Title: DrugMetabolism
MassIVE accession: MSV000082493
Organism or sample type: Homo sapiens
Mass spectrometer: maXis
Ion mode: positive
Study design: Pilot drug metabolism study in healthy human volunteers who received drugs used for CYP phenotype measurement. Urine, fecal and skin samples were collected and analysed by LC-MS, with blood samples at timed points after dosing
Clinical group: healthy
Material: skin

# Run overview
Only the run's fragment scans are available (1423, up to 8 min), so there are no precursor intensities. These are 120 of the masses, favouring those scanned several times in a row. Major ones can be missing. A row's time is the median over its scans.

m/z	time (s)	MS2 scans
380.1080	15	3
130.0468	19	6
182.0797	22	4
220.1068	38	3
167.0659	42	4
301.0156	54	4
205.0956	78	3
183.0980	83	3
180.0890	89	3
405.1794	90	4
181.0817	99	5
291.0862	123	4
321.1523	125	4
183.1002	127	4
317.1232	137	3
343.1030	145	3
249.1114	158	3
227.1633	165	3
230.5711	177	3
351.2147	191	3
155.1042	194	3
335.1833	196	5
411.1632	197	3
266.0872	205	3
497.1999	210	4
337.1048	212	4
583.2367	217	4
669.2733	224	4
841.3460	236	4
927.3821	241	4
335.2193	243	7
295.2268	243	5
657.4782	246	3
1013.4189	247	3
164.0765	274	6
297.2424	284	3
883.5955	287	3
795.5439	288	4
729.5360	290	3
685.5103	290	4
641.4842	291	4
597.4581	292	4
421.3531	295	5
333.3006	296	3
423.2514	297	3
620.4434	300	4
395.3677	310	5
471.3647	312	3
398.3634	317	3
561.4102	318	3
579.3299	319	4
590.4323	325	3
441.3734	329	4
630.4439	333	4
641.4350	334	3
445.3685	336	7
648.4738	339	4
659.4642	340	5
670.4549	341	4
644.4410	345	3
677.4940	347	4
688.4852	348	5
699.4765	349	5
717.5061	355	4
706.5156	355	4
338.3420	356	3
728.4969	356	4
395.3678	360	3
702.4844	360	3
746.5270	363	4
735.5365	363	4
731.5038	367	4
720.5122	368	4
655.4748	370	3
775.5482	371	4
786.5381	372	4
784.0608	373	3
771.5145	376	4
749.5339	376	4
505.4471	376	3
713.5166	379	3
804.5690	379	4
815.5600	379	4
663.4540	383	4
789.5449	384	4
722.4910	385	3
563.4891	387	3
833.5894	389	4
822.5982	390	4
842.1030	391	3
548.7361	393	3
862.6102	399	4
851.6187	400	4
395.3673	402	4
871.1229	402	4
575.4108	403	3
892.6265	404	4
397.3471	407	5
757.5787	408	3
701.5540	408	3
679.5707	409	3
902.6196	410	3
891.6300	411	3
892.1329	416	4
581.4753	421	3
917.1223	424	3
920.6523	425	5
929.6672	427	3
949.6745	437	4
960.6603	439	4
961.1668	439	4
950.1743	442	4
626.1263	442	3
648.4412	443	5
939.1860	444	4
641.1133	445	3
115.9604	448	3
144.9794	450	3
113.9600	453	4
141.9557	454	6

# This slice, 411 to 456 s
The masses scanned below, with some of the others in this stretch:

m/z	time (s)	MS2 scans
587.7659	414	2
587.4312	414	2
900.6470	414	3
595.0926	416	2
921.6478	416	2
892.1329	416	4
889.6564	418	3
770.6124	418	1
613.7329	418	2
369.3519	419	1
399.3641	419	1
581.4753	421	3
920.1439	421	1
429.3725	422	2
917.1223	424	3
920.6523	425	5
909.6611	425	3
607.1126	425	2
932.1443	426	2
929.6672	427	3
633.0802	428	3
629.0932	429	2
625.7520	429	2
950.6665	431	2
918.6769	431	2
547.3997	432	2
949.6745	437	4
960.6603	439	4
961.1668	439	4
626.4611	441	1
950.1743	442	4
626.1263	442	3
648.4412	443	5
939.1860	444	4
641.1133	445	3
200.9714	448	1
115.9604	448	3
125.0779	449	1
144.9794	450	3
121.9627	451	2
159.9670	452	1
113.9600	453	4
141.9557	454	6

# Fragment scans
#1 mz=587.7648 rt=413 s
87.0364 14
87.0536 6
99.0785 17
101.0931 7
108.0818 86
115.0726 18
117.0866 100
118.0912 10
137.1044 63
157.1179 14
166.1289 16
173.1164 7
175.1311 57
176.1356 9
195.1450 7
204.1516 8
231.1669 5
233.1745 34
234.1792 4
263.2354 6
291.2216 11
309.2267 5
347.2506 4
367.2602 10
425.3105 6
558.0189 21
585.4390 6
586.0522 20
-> Low-mass fragments fit 108.0818 C7H10N+, 87.0536 C3H7N2O+. No formula scored well. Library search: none.

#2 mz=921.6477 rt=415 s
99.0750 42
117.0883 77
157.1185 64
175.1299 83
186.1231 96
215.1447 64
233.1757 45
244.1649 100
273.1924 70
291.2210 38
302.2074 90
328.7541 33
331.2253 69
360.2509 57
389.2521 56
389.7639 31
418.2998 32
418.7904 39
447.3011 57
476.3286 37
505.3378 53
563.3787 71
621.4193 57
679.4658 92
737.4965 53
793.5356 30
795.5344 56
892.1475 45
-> No formula scored well. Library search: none.

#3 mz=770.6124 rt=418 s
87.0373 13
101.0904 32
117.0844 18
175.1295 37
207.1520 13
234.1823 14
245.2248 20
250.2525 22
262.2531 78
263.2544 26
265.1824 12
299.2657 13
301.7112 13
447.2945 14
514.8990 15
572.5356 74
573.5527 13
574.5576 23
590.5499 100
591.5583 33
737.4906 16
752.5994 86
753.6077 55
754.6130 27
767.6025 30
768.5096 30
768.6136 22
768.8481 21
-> Ion C44H84NO9+, likely [M+H]+ of C44H83NO9; structure open. Estimated probability 0.81. Class: Sphingolipids.
Assigned peaks:
  234.1823 = C15H24NO+
  245.2248 = C18H29+
  250.2525 = C17H32N+
  262.2531 = C18H32N+
  447.2945 = C23H43O8+
  572.5356 = C38H70NO2+
  573.5527 = C39H73O2+
  574.5576 = C38H72NO2+
  590.5499 = C38H72NO3+
  752.5994 = C44H82NO8+ (H2O lost)

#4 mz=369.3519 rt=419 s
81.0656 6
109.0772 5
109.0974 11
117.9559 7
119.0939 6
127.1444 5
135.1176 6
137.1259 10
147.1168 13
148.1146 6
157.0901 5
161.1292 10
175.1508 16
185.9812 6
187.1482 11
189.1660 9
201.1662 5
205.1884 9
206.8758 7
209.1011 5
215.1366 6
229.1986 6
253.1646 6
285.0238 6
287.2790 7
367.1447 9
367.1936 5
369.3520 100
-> Best ion formula, uncertain: C27H45+.

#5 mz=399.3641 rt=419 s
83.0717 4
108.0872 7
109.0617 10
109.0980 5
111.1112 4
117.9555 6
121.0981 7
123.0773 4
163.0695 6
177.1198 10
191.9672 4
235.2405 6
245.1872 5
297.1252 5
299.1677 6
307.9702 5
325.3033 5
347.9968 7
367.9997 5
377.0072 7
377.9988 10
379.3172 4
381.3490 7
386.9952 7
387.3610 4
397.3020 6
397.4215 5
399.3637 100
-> Best ion formula, uncertain: C28H47O+. This scan alone may not settle the call.

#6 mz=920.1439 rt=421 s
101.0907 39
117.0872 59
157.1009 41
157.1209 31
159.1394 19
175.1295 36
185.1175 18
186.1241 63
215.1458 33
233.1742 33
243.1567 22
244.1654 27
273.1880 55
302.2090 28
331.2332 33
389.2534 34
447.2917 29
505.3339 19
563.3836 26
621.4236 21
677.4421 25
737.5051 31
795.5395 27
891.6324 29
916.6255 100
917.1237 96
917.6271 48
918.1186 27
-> Low-mass fragments fit 157.1009 C12H13+. No formula scored well. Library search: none.

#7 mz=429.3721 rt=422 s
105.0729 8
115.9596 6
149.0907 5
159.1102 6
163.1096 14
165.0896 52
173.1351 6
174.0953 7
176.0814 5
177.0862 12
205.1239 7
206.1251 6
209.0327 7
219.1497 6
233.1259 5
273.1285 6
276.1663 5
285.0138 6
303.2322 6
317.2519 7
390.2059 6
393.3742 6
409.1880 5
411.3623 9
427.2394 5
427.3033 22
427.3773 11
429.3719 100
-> Best ion formula, uncertain: C29H49O2+.

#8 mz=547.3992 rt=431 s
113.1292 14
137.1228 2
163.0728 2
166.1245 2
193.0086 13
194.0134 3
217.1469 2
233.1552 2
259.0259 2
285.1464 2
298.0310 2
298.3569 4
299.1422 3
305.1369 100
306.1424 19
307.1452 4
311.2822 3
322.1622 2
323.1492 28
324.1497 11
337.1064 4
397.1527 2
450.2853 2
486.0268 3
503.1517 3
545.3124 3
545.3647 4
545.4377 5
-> Ion C33H55O6+, likely [M+H]+ of C33H54O6; structure open. This scan alone may not settle the call. Estimated probability 0.89.
Assigned peaks:
  305.1369 = C17H21O5+
  323.1492 = C17H23O6+
Ranked candidates for C33H54O6 [M+H]+:
  Tris(2-ethylhexyl)trimellitate, CCCCC(CC)COC(=O)c1ccc(C(=O)OCC(CC)CCCC)c(C(=O)OCC(CC)CCCC)c1 0.28
  trioctyl benzene-1,2,4-tricarboxylate, CCCCCCCCOC(=O)c1ccc(C(=O)OCCCCCCCC)c(C(=O)OCCCCCCCC)c1 0.16
  trioctan-2-yl benzene-1,2,4-tricarboxylate, CCCCCCC(C)OC(=O)c1ccc(C(=O)OC(C)CCCCCC)c(C(=O)OC(C)CCCCCC)c1 0.03
  something else 0.53

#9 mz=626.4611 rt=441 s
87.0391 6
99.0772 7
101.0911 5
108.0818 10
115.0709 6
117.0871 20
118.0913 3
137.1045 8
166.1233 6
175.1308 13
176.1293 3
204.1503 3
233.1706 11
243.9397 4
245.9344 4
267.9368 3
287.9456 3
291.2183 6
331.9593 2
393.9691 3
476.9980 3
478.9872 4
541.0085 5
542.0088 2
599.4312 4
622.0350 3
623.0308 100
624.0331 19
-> Low-mass fragments fit 166.1233 C10H16NO+, 108.0818 C7H10N+. No formula scored well. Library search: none.

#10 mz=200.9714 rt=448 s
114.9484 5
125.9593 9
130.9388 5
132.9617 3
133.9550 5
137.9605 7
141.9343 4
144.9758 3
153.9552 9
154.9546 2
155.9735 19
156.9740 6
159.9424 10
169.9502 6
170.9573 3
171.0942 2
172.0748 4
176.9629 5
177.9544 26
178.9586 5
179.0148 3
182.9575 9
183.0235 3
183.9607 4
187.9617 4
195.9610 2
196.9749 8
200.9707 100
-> Reads as inorganic or metal-containing ion. This scan alone may not settle the call. Estimated probability 0.78.

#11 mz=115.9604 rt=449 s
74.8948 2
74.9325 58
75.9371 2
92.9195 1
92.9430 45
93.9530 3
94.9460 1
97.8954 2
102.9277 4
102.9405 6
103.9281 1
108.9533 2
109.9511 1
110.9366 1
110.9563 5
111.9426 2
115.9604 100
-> Reads as inorganic or metal-containing ion. Estimated probability 0.80.

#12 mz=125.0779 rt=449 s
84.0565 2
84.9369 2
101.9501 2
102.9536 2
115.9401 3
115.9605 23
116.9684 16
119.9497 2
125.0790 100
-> Reads as inorganic or metal-containing ion. Estimated probability 0.80.

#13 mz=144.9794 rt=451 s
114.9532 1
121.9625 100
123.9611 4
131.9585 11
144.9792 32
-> Reads as inorganic or metal-containing ion. This scan alone may not settle the call. Estimated probability 0.74.

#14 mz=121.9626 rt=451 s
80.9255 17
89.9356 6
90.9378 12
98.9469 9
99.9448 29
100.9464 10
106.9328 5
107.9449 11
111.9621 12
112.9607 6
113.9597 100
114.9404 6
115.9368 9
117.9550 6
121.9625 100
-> Reads as inorganic or metal-containing ion. Estimated probability 0.80.

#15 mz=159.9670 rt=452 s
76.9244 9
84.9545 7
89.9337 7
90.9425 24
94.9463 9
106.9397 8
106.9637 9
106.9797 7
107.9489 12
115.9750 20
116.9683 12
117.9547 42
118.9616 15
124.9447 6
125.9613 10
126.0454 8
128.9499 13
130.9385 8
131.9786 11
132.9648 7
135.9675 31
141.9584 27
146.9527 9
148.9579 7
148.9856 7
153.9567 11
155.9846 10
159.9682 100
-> Reads as inorganic or metal-containing ion. This scan alone may not settle the call. Estimated probability 0.78.

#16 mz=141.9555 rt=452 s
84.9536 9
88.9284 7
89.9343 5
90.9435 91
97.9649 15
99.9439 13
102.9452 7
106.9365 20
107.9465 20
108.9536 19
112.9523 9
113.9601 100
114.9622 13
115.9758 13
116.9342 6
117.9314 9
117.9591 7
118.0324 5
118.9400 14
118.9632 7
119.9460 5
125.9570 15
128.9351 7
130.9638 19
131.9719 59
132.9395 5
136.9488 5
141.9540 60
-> Reads as inorganic or metal-containing ion. Estimated probability 0.80.

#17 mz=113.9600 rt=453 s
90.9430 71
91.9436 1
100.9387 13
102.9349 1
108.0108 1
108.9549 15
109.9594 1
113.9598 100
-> Reads as inorganic or metal-containing ion. Estimated probability 0.80.

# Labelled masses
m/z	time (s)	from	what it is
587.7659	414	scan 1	unlabelled
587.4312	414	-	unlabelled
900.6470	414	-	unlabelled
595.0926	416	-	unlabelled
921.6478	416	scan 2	unlabelled
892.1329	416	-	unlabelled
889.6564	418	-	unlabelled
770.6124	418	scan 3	probably C44H83NO9 [M+H]+
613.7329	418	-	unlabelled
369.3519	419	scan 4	tentatively C27H45+
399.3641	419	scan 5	tentatively C28H47O+
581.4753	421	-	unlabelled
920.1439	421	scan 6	unlabelled
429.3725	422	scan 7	tentatively C29H49O2+
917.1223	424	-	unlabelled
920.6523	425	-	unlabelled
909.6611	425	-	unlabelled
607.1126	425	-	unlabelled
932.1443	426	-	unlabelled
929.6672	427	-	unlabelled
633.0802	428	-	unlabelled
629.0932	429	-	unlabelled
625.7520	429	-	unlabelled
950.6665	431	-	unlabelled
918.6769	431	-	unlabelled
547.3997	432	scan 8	probably C33H54O6 [M+H]+
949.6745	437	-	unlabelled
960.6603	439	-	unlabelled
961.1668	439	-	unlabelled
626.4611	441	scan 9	unlabelled
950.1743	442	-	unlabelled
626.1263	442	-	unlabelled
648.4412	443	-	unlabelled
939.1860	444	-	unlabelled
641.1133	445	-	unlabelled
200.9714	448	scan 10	probably an inorganic or metal-containing ion
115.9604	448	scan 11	probably an inorganic or metal-containing ion
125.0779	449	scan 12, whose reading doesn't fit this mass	unlabelled
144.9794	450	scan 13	probably an inorganic or metal-containing ion
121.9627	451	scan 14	probably an inorganic or metal-containing ion
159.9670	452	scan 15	probably an inorganic or metal-containing ion
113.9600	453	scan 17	probably an inorganic or metal-containing ion
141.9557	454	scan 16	probably an inorganic or metal-containing ion